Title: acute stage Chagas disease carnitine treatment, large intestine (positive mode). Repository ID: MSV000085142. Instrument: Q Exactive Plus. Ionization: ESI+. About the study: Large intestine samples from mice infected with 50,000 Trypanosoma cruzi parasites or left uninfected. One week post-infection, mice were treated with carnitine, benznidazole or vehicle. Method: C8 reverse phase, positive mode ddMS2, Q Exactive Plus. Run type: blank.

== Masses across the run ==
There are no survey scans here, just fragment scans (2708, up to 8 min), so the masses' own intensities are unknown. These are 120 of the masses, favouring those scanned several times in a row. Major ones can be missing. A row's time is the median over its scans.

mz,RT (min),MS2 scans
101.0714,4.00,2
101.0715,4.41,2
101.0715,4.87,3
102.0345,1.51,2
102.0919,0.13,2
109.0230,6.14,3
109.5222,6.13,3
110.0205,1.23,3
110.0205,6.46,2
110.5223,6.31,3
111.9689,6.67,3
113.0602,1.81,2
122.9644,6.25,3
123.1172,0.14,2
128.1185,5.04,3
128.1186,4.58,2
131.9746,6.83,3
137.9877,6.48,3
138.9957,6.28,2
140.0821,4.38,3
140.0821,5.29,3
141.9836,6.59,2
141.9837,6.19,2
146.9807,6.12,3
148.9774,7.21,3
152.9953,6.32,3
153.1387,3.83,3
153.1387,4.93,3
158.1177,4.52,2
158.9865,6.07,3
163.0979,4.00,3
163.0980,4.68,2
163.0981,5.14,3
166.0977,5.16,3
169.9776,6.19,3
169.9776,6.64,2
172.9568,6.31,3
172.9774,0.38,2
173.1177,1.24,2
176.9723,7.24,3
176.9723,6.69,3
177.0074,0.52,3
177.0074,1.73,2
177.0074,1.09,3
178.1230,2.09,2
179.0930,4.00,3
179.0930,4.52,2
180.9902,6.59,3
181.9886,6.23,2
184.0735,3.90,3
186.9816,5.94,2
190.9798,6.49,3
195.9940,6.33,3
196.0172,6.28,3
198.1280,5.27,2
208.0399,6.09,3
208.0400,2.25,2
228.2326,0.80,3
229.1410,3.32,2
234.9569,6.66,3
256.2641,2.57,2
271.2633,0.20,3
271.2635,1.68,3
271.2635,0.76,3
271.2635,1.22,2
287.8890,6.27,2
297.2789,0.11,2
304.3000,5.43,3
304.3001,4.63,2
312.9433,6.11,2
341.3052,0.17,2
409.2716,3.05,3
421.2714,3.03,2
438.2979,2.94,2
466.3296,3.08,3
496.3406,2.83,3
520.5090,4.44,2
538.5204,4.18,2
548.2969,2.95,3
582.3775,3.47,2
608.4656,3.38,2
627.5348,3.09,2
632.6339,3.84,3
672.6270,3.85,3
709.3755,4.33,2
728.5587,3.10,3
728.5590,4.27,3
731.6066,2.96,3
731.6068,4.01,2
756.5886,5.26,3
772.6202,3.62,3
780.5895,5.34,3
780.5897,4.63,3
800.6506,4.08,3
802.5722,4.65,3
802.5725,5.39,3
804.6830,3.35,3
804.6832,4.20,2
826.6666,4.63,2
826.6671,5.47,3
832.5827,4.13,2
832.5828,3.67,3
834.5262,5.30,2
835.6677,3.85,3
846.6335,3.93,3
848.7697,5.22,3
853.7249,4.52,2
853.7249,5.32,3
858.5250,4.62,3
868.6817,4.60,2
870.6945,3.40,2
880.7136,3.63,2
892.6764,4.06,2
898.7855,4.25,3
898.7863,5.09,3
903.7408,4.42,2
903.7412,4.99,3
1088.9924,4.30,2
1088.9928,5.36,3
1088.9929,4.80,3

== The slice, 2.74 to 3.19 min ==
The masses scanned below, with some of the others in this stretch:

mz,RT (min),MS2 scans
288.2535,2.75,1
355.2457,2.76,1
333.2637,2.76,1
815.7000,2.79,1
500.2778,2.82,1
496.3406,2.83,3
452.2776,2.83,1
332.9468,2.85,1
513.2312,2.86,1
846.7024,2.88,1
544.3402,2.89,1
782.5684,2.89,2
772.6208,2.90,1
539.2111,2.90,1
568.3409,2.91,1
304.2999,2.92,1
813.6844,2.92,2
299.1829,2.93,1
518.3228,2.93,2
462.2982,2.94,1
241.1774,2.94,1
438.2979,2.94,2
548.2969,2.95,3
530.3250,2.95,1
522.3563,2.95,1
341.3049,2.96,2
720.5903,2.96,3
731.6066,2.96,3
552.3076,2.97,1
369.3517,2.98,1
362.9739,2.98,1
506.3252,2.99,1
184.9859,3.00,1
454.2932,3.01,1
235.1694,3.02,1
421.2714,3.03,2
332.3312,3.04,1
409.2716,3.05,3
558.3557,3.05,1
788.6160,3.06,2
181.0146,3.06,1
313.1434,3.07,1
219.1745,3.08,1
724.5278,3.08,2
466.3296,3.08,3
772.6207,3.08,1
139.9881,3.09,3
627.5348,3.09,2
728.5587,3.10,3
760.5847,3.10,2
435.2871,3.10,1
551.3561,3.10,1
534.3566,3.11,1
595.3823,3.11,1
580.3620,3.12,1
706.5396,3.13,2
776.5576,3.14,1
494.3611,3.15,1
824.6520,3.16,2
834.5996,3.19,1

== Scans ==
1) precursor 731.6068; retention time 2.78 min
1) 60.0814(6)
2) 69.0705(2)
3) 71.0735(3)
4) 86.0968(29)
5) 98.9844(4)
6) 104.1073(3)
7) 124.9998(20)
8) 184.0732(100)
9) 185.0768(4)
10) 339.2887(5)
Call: sphingomyelin; SM 36:1;O2; C41H83N2O6P; [M+H]+. Sum composition; the individual chains are not resolved.
Peak formulas, by exact mass: m/z 60.0814 C3H10N+; m/z 86.0968 C5H12N+; m/z 124.9998 C2H6O4P+; m/z 184.0732 C5H15NO4P+

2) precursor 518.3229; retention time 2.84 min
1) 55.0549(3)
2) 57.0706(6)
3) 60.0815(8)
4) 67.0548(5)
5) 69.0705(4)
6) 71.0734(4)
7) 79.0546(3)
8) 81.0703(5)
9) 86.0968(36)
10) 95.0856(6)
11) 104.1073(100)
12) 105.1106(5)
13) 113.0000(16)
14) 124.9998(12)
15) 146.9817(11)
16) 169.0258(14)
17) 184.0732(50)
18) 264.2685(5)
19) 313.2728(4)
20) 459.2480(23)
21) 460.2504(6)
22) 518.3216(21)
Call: C24H50NO7P, [M+Na]+: LPC 16:0 or an isomer (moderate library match). Belongs to lysophosphatidylcholine.
Peak formulas, by exact mass: m/z 57.0706 C4H9+; m/z 60.0815 C3H10N+; m/z 67.0548 C5H7+; m/z 69.0705 C5H9+; m/z 79.0546 C6H7+; m/z 81.0703 C6H9+; m/z 86.0968 C5H12N+; m/z 95.0856 C7H11+; m/z 104.1073 C5H14NO+; m/z 146.9817 C2H5NaO4P+; m/z 459.2480 C21H41NaO7P+; m/z 518.3216 C24H50NNaO7P+ (precursor)

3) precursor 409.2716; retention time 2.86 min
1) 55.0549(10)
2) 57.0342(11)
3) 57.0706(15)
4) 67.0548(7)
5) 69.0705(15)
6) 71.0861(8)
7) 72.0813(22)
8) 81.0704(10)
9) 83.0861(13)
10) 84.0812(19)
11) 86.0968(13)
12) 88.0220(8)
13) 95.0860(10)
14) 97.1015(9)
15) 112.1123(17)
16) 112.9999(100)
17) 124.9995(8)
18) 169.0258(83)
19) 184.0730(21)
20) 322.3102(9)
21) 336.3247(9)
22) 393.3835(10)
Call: By mass alone: 112.1123 C7H14N+, 97.1015 C7H13+, 95.0860 C7H11+, 86.0968 C5H12N+, 84.0812 C5H10N+, 83.0861 C6H11+, 81.0704 C6H9+, 72.0813 C4H10N+, 71.0861 C5H11+, 69.0705 C5H9+, 67.0548 C5H7+, 55.0549 C4H7+. Often a marker: 84.0812 (lysine or pipecolate immonium); isomers are possible.

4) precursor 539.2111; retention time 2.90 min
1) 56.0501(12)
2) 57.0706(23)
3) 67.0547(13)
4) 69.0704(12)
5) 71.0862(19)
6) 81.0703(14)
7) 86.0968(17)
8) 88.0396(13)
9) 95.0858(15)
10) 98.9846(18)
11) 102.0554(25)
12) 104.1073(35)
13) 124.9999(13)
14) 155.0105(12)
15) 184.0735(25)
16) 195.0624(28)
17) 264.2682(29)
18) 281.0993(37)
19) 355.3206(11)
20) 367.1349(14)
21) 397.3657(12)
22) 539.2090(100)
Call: By mass alone: 104.1073 C5H14NO+, 102.0554 C4H8NO2+, 95.0858 C7H11+, 88.0396 C3H6NO2+, 86.0968 C5H12N+, 81.0703 C6H9+, 69.0704 C5H9+, 67.0547 C5H7+, 56.0501 C3H6N+. Often a marker: 104.1073 (choline); isomers are possible.

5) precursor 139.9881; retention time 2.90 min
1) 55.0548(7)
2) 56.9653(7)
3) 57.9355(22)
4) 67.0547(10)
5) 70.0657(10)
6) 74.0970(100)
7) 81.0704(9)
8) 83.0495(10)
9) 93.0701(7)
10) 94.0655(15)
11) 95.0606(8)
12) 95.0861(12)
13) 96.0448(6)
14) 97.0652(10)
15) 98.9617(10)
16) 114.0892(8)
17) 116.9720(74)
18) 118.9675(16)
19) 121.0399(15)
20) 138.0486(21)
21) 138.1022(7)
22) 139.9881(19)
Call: Likely inorganic or metal-containing ion. A better scan would help confirm this.

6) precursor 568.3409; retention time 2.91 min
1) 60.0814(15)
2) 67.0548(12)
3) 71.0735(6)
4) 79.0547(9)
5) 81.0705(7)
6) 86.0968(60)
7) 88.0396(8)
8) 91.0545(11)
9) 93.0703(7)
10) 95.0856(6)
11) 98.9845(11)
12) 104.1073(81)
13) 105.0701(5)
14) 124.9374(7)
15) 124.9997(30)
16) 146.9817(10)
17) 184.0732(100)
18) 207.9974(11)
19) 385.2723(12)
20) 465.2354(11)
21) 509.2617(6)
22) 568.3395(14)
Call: Tentatively the lipid LPC 22:6 (C30H50NO7P, [M+H]+).
Peak formulas, by exact mass: m/z 60.0814 C3H10N+; m/z 67.0548 C5H7+; m/z 79.0547 C6H7+; m/z 81.0705 C6H9+; m/z 86.0968 C5H12N+; m/z 88.0396 C3H6NO2+; m/z 91.0545 C7H7+; m/z 93.0703 C7H9+; m/z 95.0856 C7H11+; m/z 98.9845 H4O4P+; m/z 104.1073 C5H14NO+; m/z 105.0701 C8H9+; m/z 124.9997 C2H6O4P+; m/z 184.0732 C5H15NO4P+; m/z 385.2723 C18H42O6P+; m/z 568.3395 C30H51NO7P+ (precursor)

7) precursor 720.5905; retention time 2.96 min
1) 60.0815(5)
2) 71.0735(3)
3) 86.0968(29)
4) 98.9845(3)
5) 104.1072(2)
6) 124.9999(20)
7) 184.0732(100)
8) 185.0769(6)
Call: Level 3: PC O-32:0 | C40H82NO7P | [M+H]+.
Peak formulas, by exact mass: m/z 60.0815 C3H10N+; m/z 86.0968 C5H12N+; m/z 124.9999 C2H6O4P+; m/z 184.0732 C5H15NO4P+

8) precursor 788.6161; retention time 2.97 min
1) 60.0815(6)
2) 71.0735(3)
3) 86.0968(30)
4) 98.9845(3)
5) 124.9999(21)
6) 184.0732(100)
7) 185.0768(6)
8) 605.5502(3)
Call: Level 3: PC 36:1 | C44H86NO8P | [M+H]+.
Peak formulas, by exact mass: m/z 60.0815 C3H10N+; m/z 86.0968 C5H12N+; m/z 124.9999 C2H6O4P+; m/z 184.0732 C5H15NO4P+

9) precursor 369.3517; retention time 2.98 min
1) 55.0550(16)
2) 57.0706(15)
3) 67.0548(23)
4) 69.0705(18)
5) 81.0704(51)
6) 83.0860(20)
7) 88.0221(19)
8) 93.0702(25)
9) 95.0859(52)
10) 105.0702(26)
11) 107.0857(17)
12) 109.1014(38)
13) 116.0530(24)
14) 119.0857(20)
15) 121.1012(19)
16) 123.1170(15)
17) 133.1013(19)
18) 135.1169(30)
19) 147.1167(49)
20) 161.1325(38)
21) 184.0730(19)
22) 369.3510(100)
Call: The ion is best explained as C27H45+.
Peak formulas, by exact mass: m/z 55.0550 C4H7+; m/z 57.0706 C4H9+; m/z 67.0548 C5H7+; m/z 69.0705 C5H9+; m/z 81.0704 C6H9+; m/z 83.0860 C6H11+; m/z 93.0702 C7H9+; m/z 95.0859 C7H11+; m/z 105.0702 C8H9+; m/z 107.0857 C8H11+; m/z 109.1014 C8H13+; m/z 119.0857 C9H11+; m/z 121.1012 C9H13+; m/z 123.1170 C9H15+; m/z 133.1013 C10H13+; m/z 135.1169 C10H15+; m/z 147.1167 C11H15+; m/z 161.1325 C12H17+; m/z 369.3510 C27H45+ (precursor)

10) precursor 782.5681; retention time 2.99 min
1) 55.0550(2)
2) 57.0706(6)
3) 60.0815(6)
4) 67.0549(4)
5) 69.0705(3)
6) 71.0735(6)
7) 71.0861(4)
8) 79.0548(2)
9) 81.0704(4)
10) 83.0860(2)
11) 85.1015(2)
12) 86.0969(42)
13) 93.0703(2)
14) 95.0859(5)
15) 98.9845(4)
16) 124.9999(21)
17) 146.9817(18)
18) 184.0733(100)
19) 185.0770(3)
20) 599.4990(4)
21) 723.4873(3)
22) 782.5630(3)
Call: The ion is C42H82NNaO8P+. Class: Glycerophospholipids.
Peak formulas, by exact mass: m/z 57.0706 C4H9+; m/z 60.0815 C3H10N+; m/z 67.0549 C5H7+; m/z 81.0704 C6H9+; m/z 86.0969 C5H12N+; m/z 95.0859 C7H11+; m/z 146.9817 C2H5NaO4P+; m/z 782.5630 C42H82NNaO8P+ (precursor)

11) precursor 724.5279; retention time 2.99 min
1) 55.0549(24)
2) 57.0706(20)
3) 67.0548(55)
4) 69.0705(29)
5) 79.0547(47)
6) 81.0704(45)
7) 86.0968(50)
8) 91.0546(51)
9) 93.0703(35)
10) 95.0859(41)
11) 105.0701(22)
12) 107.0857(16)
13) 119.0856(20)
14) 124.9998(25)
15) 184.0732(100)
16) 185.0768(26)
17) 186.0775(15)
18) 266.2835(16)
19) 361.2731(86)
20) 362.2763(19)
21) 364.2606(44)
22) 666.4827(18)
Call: The ion is C41H75NO7P+. Class: Glycerophospholipids.
Peak formulas, by exact mass: m/z 55.0549 C4H7+; m/z 57.0706 C4H9+; m/z 67.0548 C5H7+; m/z 69.0705 C5H9+; m/z 79.0547 C6H7+; m/z 81.0704 C6H9+; m/z 86.0968 C5H12N+; m/z 91.0546 C7H7+; m/z 93.0703 C7H9+; m/z 95.0859 C7H11+; m/z 105.0701 C8H9+; m/z 107.0857 C8H11+; m/z 119.0856 C9H11+; m/z 124.9998 C2H6O4P+; m/z 184.0732 C5H15NO4P+; m/z 364.2606 C22H36O4+•

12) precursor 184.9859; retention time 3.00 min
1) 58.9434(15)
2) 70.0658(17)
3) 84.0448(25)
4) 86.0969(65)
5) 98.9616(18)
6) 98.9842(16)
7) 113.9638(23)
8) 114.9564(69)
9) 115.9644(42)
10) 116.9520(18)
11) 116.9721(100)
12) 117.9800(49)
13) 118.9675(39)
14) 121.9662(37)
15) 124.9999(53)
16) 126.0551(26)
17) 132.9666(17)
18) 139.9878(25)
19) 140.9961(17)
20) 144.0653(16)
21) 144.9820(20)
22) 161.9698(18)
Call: Likely inorganic or metal-containing ion. A better scan would help confirm this.

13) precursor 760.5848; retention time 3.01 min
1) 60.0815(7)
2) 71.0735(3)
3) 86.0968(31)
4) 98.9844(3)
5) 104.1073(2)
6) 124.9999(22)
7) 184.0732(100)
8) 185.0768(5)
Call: Lipid: PC 34:1 (C42H82NO8P, [M+H]+).
Peak formulas, by exact mass: m/z 60.0815 C3H10N+; m/z 86.0968 C5H12N+; m/z 124.9999 C2H6O4P+; m/z 184.0732 C5H15NO4P+

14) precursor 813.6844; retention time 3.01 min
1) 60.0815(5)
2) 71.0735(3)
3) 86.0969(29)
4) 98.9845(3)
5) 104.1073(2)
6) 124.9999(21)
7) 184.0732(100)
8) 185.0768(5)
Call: sphingomyelin; SM 42:2;O2; C47H93N2O6P; [M+H]+.
Peak formulas, by exact mass: m/z 60.0815 C3H10N+; m/z 86.0969 C5H12N+; m/z 124.9999 C2H6O4P+; m/z 184.0732 C5H15NO4P+

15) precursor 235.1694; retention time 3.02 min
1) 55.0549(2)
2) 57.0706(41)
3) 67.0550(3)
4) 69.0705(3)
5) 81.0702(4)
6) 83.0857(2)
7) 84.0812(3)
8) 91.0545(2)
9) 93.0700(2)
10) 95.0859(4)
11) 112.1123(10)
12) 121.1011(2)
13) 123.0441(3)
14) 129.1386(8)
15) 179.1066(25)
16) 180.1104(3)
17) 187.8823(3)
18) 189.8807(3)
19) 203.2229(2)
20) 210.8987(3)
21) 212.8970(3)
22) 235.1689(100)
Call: C15H23O2+; most likely C15H22O2 as [M+H]+. No structure assigned.
Ranked candidates for C15H22O2 [M+H]+: Petasol, C=C(C)C1CC2(C)C(=CC1=O)CCC(O)C2C: 0.06; 3,5-Di-tert-butylsalicylaldehyde, CC(C)(C)c1cc(C=O)c(O)c(C(C)(C)C)c1: 0.04; not listed: 0.90
Peak formulas, by exact mass: m/z 55.0549 C4H7+; m/z 57.0706 C4H9+; m/z 67.0550 C5H7+; m/z 69.0705 C5H9+; m/z 81.0702 C6H9+; m/z 83.0857 C6H11+; m/z 91.0545 C7H7+; m/z 93.0700 C7H9+; m/z 95.0859 C7H11+; m/z 121.1011 C9H13+; m/z 123.0441 C7H7O2+; m/z 179.1066 C11H15O2+; m/z 235.1689 C15H23O2+ (precursor)

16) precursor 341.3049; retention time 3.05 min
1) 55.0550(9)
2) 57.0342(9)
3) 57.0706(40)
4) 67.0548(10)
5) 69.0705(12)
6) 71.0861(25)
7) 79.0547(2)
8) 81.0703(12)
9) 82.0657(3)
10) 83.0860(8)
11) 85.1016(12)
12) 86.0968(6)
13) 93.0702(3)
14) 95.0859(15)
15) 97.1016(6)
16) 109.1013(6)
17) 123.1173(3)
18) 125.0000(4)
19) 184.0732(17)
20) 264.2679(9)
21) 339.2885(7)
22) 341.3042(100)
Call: By mass alone: 123.1173 C9H15+, 109.1013 C8H13+, 97.1016 C7H13+, 95.0859 C7H11+, 93.0702 C7H9+, 86.0968 C5H12N+, 85.1016 C6H13+, 83.0860 C6H11+, 82.0657 C5H8N+, 81.0703 C6H9+, 79.0547 C6H7+, 71.0861 C5H11+, 69.0705 C5H9+, 67.0548 C5H7+.

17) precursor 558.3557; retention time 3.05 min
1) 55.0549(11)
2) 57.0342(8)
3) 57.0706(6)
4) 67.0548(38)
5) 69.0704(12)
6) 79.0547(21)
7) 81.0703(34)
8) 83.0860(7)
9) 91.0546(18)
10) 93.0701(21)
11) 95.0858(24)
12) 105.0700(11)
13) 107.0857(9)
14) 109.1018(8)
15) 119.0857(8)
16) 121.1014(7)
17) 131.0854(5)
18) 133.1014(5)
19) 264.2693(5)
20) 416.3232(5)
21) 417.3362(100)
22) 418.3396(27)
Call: Fragments are those of a lysophosphatidylethanolamine. Mass fits LPE 24:4, C29H52NO7P, as [M+H]+. Double-bond position and branching are not determined.
Peak formulas, by exact mass: m/z 55.0549 C4H7+; m/z 57.0342 C3H5O+; m/z 57.0706 C4H9+; m/z 67.0548 C5H7+; m/z 69.0704 C5H9+; m/z 79.0547 C6H7+; m/z 81.0703 C6H9+; m/z 83.0860 C6H11+; m/z 91.0546 C7H7+; m/z 93.0701 C7H9+; m/z 95.0858 C7H11+; m/z 105.0700 C8H9+; m/z 107.0857 C8H11+; m/z 109.1018 C8H13+; m/z 119.0857 C9H11+; m/z 121.1014 C9H13+; m/z 131.0854 C10H11+; m/z 133.1014 C10H13+; m/z 264.2693 C18H34N+; m/z 417.3362 C27H45O3+

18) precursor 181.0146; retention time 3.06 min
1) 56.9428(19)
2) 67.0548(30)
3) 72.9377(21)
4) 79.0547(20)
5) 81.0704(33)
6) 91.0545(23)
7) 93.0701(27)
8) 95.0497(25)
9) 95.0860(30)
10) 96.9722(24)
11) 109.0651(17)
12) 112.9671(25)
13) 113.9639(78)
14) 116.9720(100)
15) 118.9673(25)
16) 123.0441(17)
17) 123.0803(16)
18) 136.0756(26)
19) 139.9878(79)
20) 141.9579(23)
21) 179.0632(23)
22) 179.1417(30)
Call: Likely inorganic or metal-containing ion. A better scan would help confirm this.

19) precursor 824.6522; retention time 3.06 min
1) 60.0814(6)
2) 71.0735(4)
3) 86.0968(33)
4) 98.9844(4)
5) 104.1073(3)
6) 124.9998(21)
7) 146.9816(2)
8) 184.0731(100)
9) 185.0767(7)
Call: C48H91NO7P+; most likely C48H90NO7P as [M+H]+. No structure assigned. Class: Glycerophospholipids.
Peak formulas, by exact mass: m/z 60.0814 C3H10N+; m/z 86.0968 C5H12N+; m/z 124.9998 C2H6O4P+; m/z 184.0731 C5H15NO4P+

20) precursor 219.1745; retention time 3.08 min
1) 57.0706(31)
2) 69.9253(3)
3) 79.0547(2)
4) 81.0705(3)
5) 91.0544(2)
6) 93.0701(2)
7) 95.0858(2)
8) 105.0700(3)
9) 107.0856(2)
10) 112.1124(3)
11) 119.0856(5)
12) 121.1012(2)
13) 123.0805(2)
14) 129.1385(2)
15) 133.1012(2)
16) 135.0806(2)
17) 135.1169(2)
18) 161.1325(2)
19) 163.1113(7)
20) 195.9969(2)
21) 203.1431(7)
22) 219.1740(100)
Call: [M+H-H2O]+ of C15H24O2; best candidate, uncertain: 3,5-Di-tert-butyl-4-hydroxybenzyl alcohol, CC(C)(C)c1cc(CO)cc(C(C)(C)C)c1O.
Ranked candidates: 3,5-Di-tert-butyl-4-hydroxybenzyl alcohol, CC(C)(C)c1cc(CO)cc(C(C)(C)C)c1O as [M+H-H2O]+: 0.52; C=C1C=C(C(C)(C)C)C(=O)C(C(C)(C)C)=C1 as [M+H]+: 0.05; not listed: 0.43
Peak formulas, by exact mass: m/z 57.0706 C4H9+; m/z 79.0547 C6H7+; m/z 81.0705 C6H9+; m/z 91.0544 C7H7+; m/z 93.0701 C7H9+; m/z 95.0858 C7H11+; m/z 105.0700 C8H9+; m/z 107.0856 C8H11+; m/z 119.0856 C9H11+; m/z 121.1012 C9H13+; m/z 123.0805 C8H11O+; m/z 133.1012 C10H13+; m/z 135.0806 C9H11O+; m/z 135.1169 C10H15+; m/z 161.1325 C12H17+; m/z 163.1113 C11H15O+; m/z 203.1431 C14H19O+; m/z 219.1740 C15H23O+ (precursor)

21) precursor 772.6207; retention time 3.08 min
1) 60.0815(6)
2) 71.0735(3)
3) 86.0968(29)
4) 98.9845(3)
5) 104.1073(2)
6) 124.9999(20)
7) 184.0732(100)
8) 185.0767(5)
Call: Level 3: PC O-36:2 | C44H86NO7P | [M+H]+. Sum composition; the individual chains are not resolved.
Peak formulas, by exact mass: m/z 60.0815 C3H10N+; m/z 86.0968 C5H12N+; m/z 124.9999 C2H6O4P+; m/z 184.0732 C5H15NO4P+

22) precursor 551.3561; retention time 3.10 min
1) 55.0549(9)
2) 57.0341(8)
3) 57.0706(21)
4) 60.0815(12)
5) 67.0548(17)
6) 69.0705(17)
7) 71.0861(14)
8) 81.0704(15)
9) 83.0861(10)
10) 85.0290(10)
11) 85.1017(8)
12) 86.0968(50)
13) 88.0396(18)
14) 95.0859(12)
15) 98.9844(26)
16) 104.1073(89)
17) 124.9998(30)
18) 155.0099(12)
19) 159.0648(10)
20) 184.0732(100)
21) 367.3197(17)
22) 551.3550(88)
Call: By mass alone: 104.1073 C5H14NO+, 95.0859 C7H11+, 88.0396 C3H6NO2+, 86.0968 C5H12N+, 85.1017 C6H13+, 85.0290 C4H5O2+, 83.0861 C6H11+, 81.0704 C6H9+, 71.0861 C5H11+, 69.0705 C5H9+, 67.0548 C5H7+, 60.0815 C3H10N+, 57.0341 C3H5O+, 55.0549 C4H7+. Often a marker: 104.1073 (choline); isomers are possible.

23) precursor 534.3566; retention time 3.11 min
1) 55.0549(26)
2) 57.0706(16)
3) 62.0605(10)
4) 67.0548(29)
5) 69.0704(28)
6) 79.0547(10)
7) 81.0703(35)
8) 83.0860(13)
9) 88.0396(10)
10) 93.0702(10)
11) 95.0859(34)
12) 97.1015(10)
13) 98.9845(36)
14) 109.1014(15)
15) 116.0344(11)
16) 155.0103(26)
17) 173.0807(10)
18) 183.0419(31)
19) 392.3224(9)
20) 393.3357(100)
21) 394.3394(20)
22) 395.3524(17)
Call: The ion is C27H53NO7P+. Class: Glycerophospholipids.
Peak formulas, by exact mass: m/z 55.0549 C4H7+; m/z 57.0706 C4H9+; m/z 62.0605 C2H8NO+; m/z 67.0548 C5H7+; m/z 69.0704 C5H9+; m/z 79.0547 C6H7+; m/z 81.0703 C6H9+; m/z 83.0860 C6H11+; m/z 88.0396 C3H6NO2+; m/z 93.0702 C7H9+; m/z 95.0859 C7H11+; m/z 97.1015 C7H13+; m/z 98.9845 H4O4P+; m/z 109.1014 C8H13+; m/z 116.0344 C4H6NO3+; m/z 155.0103 C3H8O5P+; m/z 173.0807 C8H13O4+; m/z 183.0419 C5H12O5P+; m/z 395.3524 C25H47O3+

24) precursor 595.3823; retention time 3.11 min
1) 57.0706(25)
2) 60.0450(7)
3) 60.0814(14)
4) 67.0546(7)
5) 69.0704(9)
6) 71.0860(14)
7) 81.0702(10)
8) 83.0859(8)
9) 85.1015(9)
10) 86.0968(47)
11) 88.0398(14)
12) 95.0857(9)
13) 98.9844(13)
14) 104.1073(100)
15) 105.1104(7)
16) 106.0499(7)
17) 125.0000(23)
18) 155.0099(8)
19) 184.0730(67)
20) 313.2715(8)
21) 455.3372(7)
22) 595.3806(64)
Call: By mass alone: 106.0499 C3H8NO3+, 104.1073 C5H14NO+, 95.0857 C7H11+, 88.0398 C3H6NO2+, 86.0968 C5H12N+, 85.1015 C6H13+, 83.0859 C6H11+, 81.0702 C6H9+, 71.0860 C5H11+, 69.0704 C5H9+, 67.0546 C5H7+, 60.0814 C3H10N+, 60.0450 C2H6NO+. Often a marker: 104.1073 (choline); isomers are possible.

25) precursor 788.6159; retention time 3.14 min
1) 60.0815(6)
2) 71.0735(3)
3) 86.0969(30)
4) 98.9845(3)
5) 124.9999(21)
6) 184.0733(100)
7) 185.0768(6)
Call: PC 36:1, C44H86NO8P, [M+H]+; phosphatidylcholine by its class-specific fragments.
Peak formulas, by exact mass: m/z 60.0815 C3H10N+; m/z 86.0969 C5H12N+; m/z 124.9999 C2H6O4P+; m/z 184.0733 C5H15NO4P+

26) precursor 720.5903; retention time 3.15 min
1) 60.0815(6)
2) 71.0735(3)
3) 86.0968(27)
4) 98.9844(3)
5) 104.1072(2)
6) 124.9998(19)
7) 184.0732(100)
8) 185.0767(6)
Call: ether phosphatidylcholine; PC O-32:0; C40H82NO7P; [M+H]+.
Peak formulas, by exact mass: m/z 60.0815 C3H10N+; m/z 86.0968 C5H12N+; m/z 124.9998 C2H6O4P+; m/z 184.0732 C5H15NO4P+

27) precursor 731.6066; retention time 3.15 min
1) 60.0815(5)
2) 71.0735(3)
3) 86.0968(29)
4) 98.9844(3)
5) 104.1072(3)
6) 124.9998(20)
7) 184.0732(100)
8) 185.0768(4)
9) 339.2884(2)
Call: Level 3: SM 36:1;O2 | C41H83N2O6P | [M+H]+. Sum composition; the individual chains are not resolved.
Peak formulas, by exact mass: m/z 60.0815 C3H10N+; m/z 86.0968 C5H12N+; m/z 124.9998 C2H6O4P+; m/z 184.0732 C5H15NO4P+

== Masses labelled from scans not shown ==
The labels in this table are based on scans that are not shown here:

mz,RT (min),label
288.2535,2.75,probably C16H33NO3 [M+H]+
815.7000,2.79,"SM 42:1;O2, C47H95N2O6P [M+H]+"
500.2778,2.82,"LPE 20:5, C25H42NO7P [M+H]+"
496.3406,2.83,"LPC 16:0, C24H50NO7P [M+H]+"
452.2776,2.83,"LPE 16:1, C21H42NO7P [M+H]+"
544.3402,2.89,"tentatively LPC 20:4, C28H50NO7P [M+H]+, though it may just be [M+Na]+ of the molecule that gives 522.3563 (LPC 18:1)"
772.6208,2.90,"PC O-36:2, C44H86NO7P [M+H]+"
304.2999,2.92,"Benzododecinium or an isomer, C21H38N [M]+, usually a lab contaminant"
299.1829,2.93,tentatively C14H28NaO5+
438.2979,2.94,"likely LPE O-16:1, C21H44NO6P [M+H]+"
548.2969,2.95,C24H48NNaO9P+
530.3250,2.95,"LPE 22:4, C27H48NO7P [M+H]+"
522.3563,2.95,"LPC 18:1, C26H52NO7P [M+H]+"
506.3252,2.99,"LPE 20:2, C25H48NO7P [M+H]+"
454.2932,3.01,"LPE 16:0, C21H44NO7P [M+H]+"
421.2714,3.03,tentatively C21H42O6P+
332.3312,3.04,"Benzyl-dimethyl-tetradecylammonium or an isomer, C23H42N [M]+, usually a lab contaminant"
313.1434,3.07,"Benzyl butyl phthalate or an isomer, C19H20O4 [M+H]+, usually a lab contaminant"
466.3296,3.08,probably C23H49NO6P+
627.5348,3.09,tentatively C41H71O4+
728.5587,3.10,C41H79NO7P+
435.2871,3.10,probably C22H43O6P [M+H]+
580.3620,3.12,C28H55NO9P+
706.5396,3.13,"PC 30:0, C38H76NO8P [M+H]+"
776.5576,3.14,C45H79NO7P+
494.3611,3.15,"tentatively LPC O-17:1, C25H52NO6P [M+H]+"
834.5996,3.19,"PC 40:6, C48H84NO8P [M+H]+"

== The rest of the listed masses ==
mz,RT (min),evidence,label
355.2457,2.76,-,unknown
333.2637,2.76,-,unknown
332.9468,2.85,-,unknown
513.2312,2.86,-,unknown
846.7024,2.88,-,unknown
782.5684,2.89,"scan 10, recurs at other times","C42H82NNaO8P+ (perhaps background, or a peak's tail)"
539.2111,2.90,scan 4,unknown
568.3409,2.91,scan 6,"tentatively LPC 22:6, C30H50NO7P [M+H]+"
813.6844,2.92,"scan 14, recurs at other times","SM 42:2;O2, C47H93N2O6P [M+H]+ (perhaps background, or a peak's tail)"
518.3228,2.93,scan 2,"tentatively LPC 16:0 or an isomer, C24H50NO7P [M+Na]+"
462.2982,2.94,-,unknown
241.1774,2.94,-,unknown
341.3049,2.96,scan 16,unknown
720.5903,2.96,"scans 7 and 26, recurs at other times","PC O-32:0, C40H82NO7P [M+H]+ (perhaps background, or a peak's tail)"
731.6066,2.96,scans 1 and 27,"SM 36:1;O2, C41H83N2O6P [M+H]+"
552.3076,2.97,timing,probably [M+Na]+ of the molecule that gives 530.3250 (LPE 22:4)
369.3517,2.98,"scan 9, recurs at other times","C27H45+ (perhaps background, or a peak's tail)"
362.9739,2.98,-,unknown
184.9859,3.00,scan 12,probably an inorganic or metal-containing ion
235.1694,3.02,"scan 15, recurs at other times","probably C15H22O2 [M+H]+ (perhaps background, or a peak's tail)"
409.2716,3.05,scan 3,unknown
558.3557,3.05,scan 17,"LPE 24:4, C29H52NO7P [M+H]+"
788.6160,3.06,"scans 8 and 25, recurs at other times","PC 36:1, C44H86NO8P [M+H]+ (perhaps background, or a peak's tail)"
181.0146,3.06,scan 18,probably an inorganic or metal-containing ion
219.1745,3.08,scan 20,"tentatively 3,5-Di-tert-butyl-4-hydroxybenzyl alcohol, C15H24O2 [M+H-H2O]+, usually a lab contaminant"
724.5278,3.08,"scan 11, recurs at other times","C41H75NO7P+ (perhaps background, or a peak's tail)"
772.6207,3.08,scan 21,"PC O-36:2, C44H86NO7P [M+H]+"
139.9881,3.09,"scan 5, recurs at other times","probably an inorganic or metal-containing ion (perhaps background, or a peak's tail)"
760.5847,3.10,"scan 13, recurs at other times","PC 34:1, C42H82NO8P [M+H]+ (perhaps background, or a peak's tail)"
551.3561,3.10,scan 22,unknown
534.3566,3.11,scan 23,C27H53NO7P+
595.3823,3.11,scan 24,unknown
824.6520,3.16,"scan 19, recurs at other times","probably C48H90NO7P [M+H]+ (perhaps background, or a peak's tail)"

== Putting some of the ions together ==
- At 2.95 min, 2 masses probably come from one molecule, LPE 22:4 (C27H48NO7P): 530.3250 [M+H]+ and 552.3076 [M+Na]+.